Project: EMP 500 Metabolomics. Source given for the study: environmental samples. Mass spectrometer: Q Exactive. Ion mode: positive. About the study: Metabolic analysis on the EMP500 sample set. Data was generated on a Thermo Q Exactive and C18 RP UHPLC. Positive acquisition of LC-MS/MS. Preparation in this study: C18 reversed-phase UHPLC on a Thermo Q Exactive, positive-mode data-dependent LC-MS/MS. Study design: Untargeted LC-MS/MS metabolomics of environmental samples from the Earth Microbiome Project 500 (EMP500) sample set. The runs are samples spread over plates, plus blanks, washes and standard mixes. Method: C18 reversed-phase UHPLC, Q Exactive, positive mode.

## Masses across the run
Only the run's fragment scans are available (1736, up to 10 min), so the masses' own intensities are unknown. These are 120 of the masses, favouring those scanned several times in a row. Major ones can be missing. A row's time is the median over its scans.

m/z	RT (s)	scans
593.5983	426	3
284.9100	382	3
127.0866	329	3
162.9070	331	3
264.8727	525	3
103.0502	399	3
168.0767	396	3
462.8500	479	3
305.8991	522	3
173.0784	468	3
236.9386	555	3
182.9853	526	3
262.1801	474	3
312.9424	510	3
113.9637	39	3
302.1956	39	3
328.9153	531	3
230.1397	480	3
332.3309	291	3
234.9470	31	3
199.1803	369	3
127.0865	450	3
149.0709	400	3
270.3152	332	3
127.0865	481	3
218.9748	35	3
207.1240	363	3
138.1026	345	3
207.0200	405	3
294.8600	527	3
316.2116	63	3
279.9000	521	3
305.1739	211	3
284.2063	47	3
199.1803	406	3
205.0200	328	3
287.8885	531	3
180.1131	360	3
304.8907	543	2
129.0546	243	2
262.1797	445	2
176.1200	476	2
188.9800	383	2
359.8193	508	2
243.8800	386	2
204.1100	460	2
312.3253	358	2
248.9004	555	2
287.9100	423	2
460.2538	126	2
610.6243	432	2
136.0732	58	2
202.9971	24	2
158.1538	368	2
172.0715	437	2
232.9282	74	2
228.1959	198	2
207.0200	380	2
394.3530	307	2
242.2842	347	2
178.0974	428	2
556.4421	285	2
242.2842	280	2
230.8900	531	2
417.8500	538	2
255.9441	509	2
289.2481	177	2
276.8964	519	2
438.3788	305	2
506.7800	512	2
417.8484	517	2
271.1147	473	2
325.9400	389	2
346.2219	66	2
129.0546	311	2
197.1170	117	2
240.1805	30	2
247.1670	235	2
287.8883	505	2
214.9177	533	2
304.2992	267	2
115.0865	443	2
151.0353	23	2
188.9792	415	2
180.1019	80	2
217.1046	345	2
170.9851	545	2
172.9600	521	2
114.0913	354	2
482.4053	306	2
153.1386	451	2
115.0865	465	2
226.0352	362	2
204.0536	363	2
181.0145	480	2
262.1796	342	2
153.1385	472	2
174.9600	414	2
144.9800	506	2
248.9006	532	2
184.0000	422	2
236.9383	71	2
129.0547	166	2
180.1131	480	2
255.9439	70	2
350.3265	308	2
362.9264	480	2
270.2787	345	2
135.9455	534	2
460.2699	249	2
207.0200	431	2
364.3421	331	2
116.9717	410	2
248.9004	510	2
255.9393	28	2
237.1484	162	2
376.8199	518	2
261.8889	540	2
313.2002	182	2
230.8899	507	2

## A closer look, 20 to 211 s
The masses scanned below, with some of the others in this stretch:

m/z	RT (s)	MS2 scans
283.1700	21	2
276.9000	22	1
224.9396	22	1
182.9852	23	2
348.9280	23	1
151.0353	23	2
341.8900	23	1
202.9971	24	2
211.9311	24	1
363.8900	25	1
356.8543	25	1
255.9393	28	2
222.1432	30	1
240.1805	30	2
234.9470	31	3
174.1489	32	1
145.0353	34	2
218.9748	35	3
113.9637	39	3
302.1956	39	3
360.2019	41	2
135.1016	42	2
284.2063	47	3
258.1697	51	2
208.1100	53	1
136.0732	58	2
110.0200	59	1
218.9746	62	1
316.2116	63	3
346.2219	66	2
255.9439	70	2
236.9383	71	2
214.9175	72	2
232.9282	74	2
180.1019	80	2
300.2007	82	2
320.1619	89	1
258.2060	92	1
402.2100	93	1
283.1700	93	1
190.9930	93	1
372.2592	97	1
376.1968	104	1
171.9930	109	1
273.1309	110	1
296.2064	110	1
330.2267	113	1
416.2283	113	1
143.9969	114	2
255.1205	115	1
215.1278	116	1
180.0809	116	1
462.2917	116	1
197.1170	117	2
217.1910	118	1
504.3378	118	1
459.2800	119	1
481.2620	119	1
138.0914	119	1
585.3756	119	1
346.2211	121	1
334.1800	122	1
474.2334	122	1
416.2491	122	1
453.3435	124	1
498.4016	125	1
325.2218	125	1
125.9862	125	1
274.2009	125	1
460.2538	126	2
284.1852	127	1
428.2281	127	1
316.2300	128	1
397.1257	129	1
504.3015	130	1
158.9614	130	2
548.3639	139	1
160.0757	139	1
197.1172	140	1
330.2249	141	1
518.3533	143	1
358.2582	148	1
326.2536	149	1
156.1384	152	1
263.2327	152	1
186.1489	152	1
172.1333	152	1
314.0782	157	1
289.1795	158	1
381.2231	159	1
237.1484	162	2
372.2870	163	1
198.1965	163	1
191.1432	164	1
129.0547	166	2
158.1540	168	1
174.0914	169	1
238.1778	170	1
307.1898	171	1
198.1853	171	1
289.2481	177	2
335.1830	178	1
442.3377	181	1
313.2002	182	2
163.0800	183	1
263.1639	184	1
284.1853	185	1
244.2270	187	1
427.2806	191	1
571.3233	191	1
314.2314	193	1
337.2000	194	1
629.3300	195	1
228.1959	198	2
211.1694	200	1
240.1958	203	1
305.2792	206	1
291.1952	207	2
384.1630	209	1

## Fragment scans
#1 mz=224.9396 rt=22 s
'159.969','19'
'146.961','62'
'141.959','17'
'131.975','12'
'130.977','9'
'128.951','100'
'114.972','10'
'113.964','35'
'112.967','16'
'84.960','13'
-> Likely inorganic or metal-containing ion.

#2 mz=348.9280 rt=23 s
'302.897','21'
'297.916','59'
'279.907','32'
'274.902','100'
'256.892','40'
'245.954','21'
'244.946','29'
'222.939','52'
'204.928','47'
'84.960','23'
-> Likely inorganic or metal-containing ion.

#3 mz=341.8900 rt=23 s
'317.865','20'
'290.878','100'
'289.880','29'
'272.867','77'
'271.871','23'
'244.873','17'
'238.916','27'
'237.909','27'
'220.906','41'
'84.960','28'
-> Likely inorganic or metal-containing ion.

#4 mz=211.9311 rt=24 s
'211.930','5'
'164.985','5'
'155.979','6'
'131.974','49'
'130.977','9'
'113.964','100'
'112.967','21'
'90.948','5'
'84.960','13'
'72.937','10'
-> Likely inorganic or metal-containing ion.

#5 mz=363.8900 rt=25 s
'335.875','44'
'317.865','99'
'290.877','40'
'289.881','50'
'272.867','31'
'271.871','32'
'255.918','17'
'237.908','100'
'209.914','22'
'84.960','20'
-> Likely inorganic or metal-containing ion.

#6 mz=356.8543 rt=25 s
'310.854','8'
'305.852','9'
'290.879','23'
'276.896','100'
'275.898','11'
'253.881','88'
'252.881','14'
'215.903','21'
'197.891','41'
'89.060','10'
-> Likely inorganic or metal-containing ion.

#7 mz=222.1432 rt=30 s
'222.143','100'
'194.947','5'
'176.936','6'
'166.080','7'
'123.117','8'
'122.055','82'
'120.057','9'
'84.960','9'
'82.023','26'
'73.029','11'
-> Fragments with one fitting formula: 73.029 C3H5O2+.

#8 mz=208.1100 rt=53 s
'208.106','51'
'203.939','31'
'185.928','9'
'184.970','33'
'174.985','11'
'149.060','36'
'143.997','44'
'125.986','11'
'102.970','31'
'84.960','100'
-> Unknown.

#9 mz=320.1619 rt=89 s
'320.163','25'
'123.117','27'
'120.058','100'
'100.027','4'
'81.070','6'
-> Ion formula probably C16H22N3O4+. A better scan would help confirm this.
Candidates for C16H21N3O4 [M+H]+, with the chance of each: Phe-Pro-Gly, NC(Cc1ccccc1)C(=O)N1CCCC1C(=O)NCC(=O)O 0.31 | something else 0.69
Assigned peaks: m/z 320.163 C16H22N3O4+ precursor | m/z 123.117 C9H15+ | m/z 120.058 C8H8O+• | m/z 81.070 C6H9+

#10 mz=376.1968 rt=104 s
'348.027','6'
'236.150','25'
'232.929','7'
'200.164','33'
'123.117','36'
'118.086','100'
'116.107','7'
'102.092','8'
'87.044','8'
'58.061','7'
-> C17H30NO8+; most likely C17H29NO8 as [M+H]+. No structure assigned.
Assigned peaks: m/z 236.150 C10H22NO5+ | m/z 200.164 C11H22NO2+ | m/z 123.117 C9H15+ | m/z 118.086 C5H12NO2+ | m/z 116.107 C6H14NO+ | m/z 102.092 C5H12NO+ | m/z 87.044 C4H7O2+

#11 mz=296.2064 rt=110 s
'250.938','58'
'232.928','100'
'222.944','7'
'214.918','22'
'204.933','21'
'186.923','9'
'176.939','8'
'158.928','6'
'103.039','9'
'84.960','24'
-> Likely inorganic or metal-containing ion.

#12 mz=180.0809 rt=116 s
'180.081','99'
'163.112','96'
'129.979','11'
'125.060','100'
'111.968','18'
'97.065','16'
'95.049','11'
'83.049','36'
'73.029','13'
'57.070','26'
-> Fragments with one fitting formula: 73.029 C3H5O2+, 57.070 C4H9+.

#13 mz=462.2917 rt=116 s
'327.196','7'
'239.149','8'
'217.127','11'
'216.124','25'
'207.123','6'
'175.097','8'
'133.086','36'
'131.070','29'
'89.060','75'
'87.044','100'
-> Ion formula probably C19H44NO11+. This ion alone may not settle the call.
Assigned peaks: m/z 239.149 C10H23O6+ | m/z 216.124 C10H18NO4+ | m/z 207.123 C9H19O5+ | m/z 175.097 C8H15O4+ | m/z 133.086 C6H13O3+ | m/z 131.070 C6H11O3+ | m/z 89.060 C4H9O2+ | m/z 87.044 C4H7O2+

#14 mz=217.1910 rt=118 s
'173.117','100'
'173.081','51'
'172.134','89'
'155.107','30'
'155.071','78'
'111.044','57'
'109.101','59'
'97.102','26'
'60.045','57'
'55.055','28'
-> Ion formula C11H25N2O2+; adduct and structure open. A better scan would help confirm this.
Assigned peaks: m/z 172.134 C9H18NO2+ loss of C2H7N | m/z 111.044 C6H7O2+ | m/z 109.101 C8H13+ | m/z 97.102 C7H13+ | m/z 60.045 C2H6NO+ | m/z 55.055 C4H7+

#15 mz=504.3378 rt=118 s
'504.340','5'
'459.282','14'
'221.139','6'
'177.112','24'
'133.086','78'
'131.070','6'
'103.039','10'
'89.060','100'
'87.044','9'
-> Tentatively CCOCCOCCOCCOCCOCCOCCOCCOCCOCCOCCO (C22H46O11, [M+NH4]+). Class: Organooxygen compounds.
Candidates for C22H46O11 [M+NH4]+, with the chance of each: CCOCCOCCOCCOCCOCCOCCOCCOCCOCCOCCO 0.64 | OCCOCCOCCOCCOCCCCOCCOCCOCCOCCOCCO 0.03 | something else 0.33
Assigned peaks: m/z 504.340 C22H50NO11+ precursor | m/z 459.282 C20H43O11+ loss of C2H7N | m/z 221.139 C10H21O5+ | m/z 177.112 C8H17O4+ | m/z 133.086 C6H13O3+ | m/z 131.070 C6H11O3+ | m/z 103.039 C4H7O3+ | m/z 89.060 C4H9O2+ | m/z 87.044 C4H7O2+

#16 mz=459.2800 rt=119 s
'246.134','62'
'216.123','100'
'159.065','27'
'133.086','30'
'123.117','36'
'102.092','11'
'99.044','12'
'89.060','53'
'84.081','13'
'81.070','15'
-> Fragments with one fitting formula: 159.065 C7H11O4+, 133.086 C6H13O3+, 123.117 C9H15+, 102.092 C5H12NO+, 99.044 C5H7O2+, 89.060 C4H9O2+, 84.081 C5H10N+, 81.070 C6H9+.

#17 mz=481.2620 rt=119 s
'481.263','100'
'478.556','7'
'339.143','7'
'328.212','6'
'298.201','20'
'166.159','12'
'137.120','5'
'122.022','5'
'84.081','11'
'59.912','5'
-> Fragments with one fitting formula: 166.159 C11H20N+, 84.081 C5H10N+.

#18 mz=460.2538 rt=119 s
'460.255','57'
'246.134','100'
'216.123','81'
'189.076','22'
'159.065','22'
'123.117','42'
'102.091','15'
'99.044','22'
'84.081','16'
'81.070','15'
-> C22H38NO9+; most likely C22H37NO9 as [M+H]+. No structure assigned.
Candidates for C22H37NO9 [M+H]+, with the chance of each: COC(=O)CCC(=O)OC1CC(C)(C)N(CCOC(=O)CCC(=O)OCCO)C(C)(C)C1 (in silico) 0.20 | something else 0.80
Assigned peaks: m/z 460.255 C22H38NO9+ precursor | m/z 246.134 C11H20NO5+ | m/z 216.123 C10H18NO4+ | m/z 189.076 C8H13O5+ | m/z 159.065 C7H11O4+ | m/z 123.117 C9H15+ | m/z 102.091 C5H12NO+ | m/z 99.044 C5H7O2+ | m/z 84.081 C5H10N+ | m/z 81.070 C6H9+

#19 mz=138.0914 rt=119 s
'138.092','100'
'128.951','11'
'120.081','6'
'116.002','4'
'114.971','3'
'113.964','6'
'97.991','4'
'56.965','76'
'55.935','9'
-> Ion formula probably C8H12NO+. A better scan would help confirm this.

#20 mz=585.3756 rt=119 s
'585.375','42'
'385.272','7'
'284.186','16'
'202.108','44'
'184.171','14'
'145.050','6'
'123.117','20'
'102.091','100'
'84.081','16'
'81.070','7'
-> Ion formula probably C30H53N2O9+.
Candidates for C30H52N2O9 [M+H]+, with the chance of each: CC1(C)CC(OC(=O)CCC(=O)OC2CC(C)(C)N(CCOC(=O)CCC(=O)O)C(C)(C)C2)CC(C)(C)N1CCO (in silico) 0.10 | something else 0.90
Assigned peaks: m/z 585.375 C30H53N2O9+ precursor | m/z 284.186 C15H26NO4+ | m/z 202.108 C9H16NO4+ | m/z 145.050 C6H9O4+ | m/z 123.117 C9H15+ | m/z 102.091 C5H12NO+ | m/z 84.081 C5H10N+ | m/z 81.070 C6H9+

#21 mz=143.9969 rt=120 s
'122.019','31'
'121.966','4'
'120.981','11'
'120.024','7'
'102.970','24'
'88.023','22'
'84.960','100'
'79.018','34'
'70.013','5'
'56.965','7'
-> Likely inorganic or metal-containing ion. A better scan would help confirm this.

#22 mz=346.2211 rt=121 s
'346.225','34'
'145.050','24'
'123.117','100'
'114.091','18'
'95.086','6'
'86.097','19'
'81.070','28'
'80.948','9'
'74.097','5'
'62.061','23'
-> C17H32NO6+; most likely C17H31NO6 as [M+H]+. No structure assigned.
Candidates for C17H31NO6 [M+H]+, with the chance of each: CC1(C)CC(OC(=O)CCC(=O)OCCO)CC(C)(C)N1CCO (in silico) 0.14 | something else 0.86
Assigned peaks: m/z 346.225 C17H32NO6+ precursor | m/z 145.050 C6H9O4+ | m/z 123.117 C9H15+ | m/z 114.091 C6H12NO+ | m/z 95.086 C7H11+ | m/z 86.097 C5H12N+ | m/z 81.070 C6H9+ | m/z 74.097 C4H12N+ | m/z 62.061 C2H8NO+

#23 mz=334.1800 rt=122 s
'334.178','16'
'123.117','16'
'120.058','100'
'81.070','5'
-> C16H29ClNO4+; most likely C16H28ClNO4 as [M+H]+. No structure assigned.
Candidates for C16H28ClNO4 [M+H]+, with the chance of each: CC1(C)CC(OC(=O)CCCC(=O)O)CC(C)(C)N1CCCl (in silico) 0.14 | something else 0.86
Assigned peaks: m/z 334.178 C16H29ClNO4+ precursor | m/z 123.117 C9H15+ | m/z 120.058 C5H11ClN+ | m/z 81.070 C6H9+

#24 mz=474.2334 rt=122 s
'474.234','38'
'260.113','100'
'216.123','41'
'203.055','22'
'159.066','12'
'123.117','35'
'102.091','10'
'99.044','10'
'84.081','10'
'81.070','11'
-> Ion formula probably C22H36NO10+.
Assigned peaks: m/z 474.234 C22H36NO10+ precursor | m/z 260.113 C11H18NO6+ | m/z 216.123 C10H18NO4+ | m/z 203.055 C8H11O6+ | m/z 159.066 C7H11O4+ | m/z 123.117 C9H15+ | m/z 102.091 C5H12NO+ | m/z 99.044 C5H7O2+ | m/z 84.081 C5H10N+ | m/z 81.070 C6H9+

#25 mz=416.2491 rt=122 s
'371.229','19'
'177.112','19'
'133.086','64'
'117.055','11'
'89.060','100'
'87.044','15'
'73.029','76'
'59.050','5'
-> C17H38NO10+; most likely C17H34O10 as [M+NH4]+. No structure assigned.
Candidates for C17H34O10 [M+NH4]+, with the chance of each: O=COCCOCCOCCOCCOCCOCCOCCOCCO (in silico) 0.21 | something else 0.79
Assigned peaks: m/z 371.229 C16H35O9+ loss of CH3NO | m/z 177.112 C8H17O4+ | m/z 133.086 C6H13O3+ | m/z 117.055 C5H9O3+ | m/z 89.060 C4H9O2+ | m/z 87.044 C4H7O2+ | m/z 73.029 C3H5O2+ | m/z 59.050 C3H7O+

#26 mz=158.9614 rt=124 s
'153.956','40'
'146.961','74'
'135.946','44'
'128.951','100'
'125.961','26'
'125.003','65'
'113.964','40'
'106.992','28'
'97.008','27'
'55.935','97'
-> Likely salt cluster ion.

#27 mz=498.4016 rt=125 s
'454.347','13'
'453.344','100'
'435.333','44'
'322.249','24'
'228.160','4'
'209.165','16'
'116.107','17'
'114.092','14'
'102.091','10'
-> Mass differences fit C2H7N to 453.344. Fragments with one fitting formula: 116.107 C6H14NO+, 114.092 C6H12NO+, 102.091 C5H12NO+.

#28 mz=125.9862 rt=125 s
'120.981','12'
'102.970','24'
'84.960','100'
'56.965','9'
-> Reads as calcium adduct ion (CaC3H4NO2+).

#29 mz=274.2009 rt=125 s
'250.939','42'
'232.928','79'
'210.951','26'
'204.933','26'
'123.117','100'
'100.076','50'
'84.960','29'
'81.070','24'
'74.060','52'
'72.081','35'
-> C14H28NO4+; most likely C14H27NO4 as [M+H]+. No structure assigned.
Assigned peaks: m/z 123.117 C9H15+ | m/z 100.076 C5H10NO+ | m/z 81.070 C6H9+ | m/z 74.060 C3H8NO+ | m/z 72.081 C4H10N+

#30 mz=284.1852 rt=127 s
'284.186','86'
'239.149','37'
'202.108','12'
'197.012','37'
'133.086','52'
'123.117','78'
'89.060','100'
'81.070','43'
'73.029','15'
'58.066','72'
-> Ion formula probably C15H26NO4+.
Assigned peaks: m/z 284.186 C15H26NO4+ precursor | m/z 202.108 C9H16NO4+ loss of C6H10 | m/z 123.117 C9H15+ | m/z 81.070 C6H9+ | m/z 73.029 C3H5O2+

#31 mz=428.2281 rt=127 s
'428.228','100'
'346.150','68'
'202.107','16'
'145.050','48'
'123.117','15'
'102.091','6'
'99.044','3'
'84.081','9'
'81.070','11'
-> Tentative formulas, best first: C21H34NO8+ 0.87. Assuming C21H34NO8+: peaks explained: 346.150 C15H24NO8+, 202.107 C9H16NO4+, 145.050 C6H9O4+, 123.117 C9H15+, 99.044 C5H7O2+, 81.070 C6H9+.

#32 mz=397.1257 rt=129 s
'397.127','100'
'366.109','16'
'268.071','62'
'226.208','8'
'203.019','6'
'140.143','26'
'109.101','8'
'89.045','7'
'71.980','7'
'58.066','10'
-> C20H22NaO7+; most likely C20H22O7 as [M+Na]+. No structure assigned. This ion alone may not settle the call.
Assigned peaks: m/z 397.127 C20H22NaO7+ precursor | m/z 366.109 C19H19NaO6+• | m/z 268.071 C14H13NaO4+• | m/z 203.019 C7H7O7+ | m/z 109.101 C8H13+

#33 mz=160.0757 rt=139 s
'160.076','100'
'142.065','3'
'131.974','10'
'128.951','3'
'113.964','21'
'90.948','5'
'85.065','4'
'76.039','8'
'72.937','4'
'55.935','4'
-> Likely inorganic or metal-containing ion.

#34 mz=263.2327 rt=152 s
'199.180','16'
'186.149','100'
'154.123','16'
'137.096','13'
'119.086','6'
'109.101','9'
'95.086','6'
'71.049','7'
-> Tentative formulas, best first: C13H31N2O3+ 0.59. If right, neutral C13H30N2O3, [M+H]+. Assuming C13H31N2O3+: assigned ions: 199.180 C11H23N2O+, 186.149 C10H20NO2+, 137.096 C9H13O+, 119.086 C9H11+, 109.101 C8H13+, 95.086 C7H11+, 71.049 C4H7O+.

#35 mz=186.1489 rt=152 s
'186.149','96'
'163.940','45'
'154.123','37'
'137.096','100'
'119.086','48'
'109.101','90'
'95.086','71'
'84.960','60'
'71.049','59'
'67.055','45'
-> C10H20NO2+; most likely C10H19NO2 as [M+H]+. No structure assigned.
Candidates for C10H19NO2 [M+H]+, with the chance of each: methyl 2-[1-(aminomethyl)cyclohexyl]acetate, COC(=O)CC1(CN)CCCCC1 0.47 | something else 0.53
Assigned peaks: m/z 186.149 C10H20NO2+ precursor | m/z 154.123 C9H16NO+ loss of CH4O | m/z 137.096 C9H13O+ | m/z 119.086 C9H11+ | m/z 109.101 C8H13+ loss of C2H7NO2 | m/z 95.086 C7H11+ loss of C3H9NO2 | m/z 71.049 C4H7O+ | m/z 67.055 C5H7+

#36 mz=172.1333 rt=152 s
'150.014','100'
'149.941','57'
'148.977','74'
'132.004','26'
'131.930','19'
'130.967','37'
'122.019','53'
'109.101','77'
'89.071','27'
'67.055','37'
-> Ion formula probably C9H18NO2+. Some main peaks are unassigned, so the spectrum may be mixed.

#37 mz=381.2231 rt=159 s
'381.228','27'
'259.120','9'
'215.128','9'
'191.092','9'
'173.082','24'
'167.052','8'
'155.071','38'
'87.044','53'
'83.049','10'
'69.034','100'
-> Fragments with one fitting formula: 173.082 C9H9N4+, 87.044 C4H7O2+, 83.049 C5H7O+, 69.034 C4H5O+.

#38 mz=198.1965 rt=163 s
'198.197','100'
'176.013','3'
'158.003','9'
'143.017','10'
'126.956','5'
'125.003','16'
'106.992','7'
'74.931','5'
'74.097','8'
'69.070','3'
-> Ion formula C11H24N3+; adduct and structure open. A better scan would help confirm this.

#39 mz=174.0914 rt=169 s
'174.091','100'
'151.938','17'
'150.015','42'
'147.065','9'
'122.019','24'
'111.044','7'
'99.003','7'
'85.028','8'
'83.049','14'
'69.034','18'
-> Ion formula probably C11H12NO+.

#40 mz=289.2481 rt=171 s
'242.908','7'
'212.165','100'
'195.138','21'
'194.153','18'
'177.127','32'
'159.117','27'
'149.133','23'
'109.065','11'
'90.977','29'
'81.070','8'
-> Tentative formulas, best first: C15H33N2O3+ 0.09. Fragments with one fitting formula: 81.070 C6H9+.

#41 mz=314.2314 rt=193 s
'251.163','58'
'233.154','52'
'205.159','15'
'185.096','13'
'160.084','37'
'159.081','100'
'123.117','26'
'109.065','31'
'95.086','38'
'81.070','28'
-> Ion formula probably C17H32NO4+. A better scan would help confirm this.
Assigned peaks: m/z 233.154 C15H21O2+ | m/z 205.159 C14H21O+ | m/z 159.081 C11H11O+ | m/z 123.117 C9H15+ | m/z 109.065 C7H9O+ | m/z 95.086 C7H11+ | m/z 81.070 C6H9+

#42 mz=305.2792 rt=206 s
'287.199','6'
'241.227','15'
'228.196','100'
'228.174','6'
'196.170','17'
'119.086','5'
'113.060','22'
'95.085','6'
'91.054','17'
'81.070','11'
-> Tentative formulas, best first: C16H37N2O3+ 0.14. Fragments with one fitting formula: 95.085 C7H11+, 91.054 C7H7+, 81.070 C6H9+.

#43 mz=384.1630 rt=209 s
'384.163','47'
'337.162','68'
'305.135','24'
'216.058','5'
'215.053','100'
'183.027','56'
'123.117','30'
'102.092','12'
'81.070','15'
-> C16H27NNaO8+; most likely C16H27NO8 as [M+Na]+. No structure assigned.
Assigned peaks: m/z 384.163 C16H27NNaO8+ precursor | m/z 305.135 C15H22NaO5+ loss of CH5NO3 | m/z 215.053 C7H12NaO6+ | m/z 183.027 C6H8NaO5+ | m/z 123.117 C9H15+ | m/z 102.092 C5H12NO+ | m/z 81.070 C6H9+

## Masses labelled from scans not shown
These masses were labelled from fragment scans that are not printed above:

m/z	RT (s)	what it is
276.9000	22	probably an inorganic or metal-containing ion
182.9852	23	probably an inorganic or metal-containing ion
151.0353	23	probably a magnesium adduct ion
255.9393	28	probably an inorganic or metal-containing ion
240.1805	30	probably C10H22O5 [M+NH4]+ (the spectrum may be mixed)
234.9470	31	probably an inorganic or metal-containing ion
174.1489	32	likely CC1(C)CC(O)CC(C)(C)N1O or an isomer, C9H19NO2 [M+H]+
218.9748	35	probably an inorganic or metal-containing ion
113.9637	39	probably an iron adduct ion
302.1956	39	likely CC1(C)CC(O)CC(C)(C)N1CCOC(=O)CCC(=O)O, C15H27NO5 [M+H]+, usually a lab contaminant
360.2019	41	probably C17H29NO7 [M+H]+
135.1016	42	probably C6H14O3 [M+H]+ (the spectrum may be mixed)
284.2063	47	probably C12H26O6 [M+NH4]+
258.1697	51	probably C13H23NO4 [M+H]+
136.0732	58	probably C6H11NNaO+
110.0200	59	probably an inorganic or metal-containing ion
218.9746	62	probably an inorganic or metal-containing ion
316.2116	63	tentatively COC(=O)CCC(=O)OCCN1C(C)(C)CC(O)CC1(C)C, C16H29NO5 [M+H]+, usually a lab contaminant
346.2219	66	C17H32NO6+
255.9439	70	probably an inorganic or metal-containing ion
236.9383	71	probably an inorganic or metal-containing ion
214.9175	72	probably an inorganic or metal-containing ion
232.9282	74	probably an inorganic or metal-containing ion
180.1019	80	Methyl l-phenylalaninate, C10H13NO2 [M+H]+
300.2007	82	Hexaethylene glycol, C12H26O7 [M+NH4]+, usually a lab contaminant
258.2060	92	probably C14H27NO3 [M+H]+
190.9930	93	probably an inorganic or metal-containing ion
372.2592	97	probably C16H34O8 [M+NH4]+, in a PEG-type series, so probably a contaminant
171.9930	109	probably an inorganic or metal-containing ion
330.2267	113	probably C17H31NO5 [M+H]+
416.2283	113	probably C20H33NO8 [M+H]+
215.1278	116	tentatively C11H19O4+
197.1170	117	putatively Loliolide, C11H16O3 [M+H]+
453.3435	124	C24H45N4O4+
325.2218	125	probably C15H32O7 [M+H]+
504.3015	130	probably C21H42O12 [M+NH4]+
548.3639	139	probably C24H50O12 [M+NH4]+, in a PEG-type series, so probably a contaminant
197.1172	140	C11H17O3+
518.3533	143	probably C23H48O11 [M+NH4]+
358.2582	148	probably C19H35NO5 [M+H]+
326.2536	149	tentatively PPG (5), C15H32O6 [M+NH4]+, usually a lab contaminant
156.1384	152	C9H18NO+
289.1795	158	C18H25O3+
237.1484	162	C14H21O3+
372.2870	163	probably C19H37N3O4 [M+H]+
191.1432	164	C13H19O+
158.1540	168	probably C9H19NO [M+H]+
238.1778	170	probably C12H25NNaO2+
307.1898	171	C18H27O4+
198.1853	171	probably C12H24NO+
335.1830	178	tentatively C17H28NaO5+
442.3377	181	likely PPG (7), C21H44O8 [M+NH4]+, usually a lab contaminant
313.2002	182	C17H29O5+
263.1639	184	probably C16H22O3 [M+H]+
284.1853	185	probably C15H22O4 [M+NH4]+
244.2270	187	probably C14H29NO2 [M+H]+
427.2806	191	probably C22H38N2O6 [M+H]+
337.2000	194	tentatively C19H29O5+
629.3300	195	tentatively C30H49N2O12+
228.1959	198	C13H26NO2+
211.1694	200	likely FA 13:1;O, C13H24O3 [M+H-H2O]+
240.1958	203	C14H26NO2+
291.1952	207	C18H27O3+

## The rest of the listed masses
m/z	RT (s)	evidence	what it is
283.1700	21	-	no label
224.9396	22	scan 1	probably an inorganic or metal-containing ion
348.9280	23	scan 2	probably an inorganic or metal-containing ion
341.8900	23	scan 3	probably an inorganic or metal-containing ion
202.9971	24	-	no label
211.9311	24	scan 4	probably an inorganic or metal-containing ion
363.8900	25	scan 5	probably an inorganic or metal-containing ion
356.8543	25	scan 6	probably an inorganic or metal-containing ion
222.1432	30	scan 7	no label
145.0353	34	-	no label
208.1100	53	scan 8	no label
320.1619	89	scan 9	tentatively C16H22N3O4+
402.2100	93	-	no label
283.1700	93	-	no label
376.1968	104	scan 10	probably C17H29NO8 [M+H]+
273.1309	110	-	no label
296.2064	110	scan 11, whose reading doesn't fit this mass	no label
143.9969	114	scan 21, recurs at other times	probably an inorganic or metal-containing ion (perhaps background, or a peak's tail)
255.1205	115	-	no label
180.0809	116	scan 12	no label
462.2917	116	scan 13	tentatively C19H44NO11+
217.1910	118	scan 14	probably C11H25N2O2+
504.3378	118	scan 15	tentatively CCOCCOCCOCCOCCOCCOCCOCCOCCOCCOCCO, C22H46O11 [M+NH4]+, usually a lab contaminant
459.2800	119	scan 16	no label
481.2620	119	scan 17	no label
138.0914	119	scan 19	tentatively C8H12NO+
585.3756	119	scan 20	tentatively C30H53N2O9+
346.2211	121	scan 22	probably C17H31NO6 [M+H]+
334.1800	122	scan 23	probably C16H28ClNO4 [M+H]+
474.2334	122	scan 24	tentatively C22H36NO10+
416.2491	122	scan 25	probably C17H34O10 [M+NH4]+
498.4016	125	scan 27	no label
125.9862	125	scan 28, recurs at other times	probably a calcium adduct ion (perhaps background, or a peak's tail)
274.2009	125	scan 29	probably C14H27NO4 [M+H]+
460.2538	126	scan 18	probably C22H37NO9 [M+H]+
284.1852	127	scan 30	tentatively C15H26NO4+
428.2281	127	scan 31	no label
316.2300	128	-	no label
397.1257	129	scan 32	probably C20H22O7 [M+Na]+
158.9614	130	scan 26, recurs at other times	probably a salt cluster ion (perhaps background, or a peak's tail)
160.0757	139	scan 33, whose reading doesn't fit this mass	no label
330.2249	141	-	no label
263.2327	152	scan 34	no label
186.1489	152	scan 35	probably C10H19NO2 [M+H]+
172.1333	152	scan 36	tentatively C9H18NO2+ (the spectrum may be mixed)
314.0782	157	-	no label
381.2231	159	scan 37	no label
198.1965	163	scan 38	probably C11H24N3+
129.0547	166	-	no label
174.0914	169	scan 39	tentatively C11H12NO+
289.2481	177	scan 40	no label
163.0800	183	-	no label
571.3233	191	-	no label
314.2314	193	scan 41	tentatively C17H32NO4+
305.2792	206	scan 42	no label
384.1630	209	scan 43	probably C16H27NO8 [M+Na]+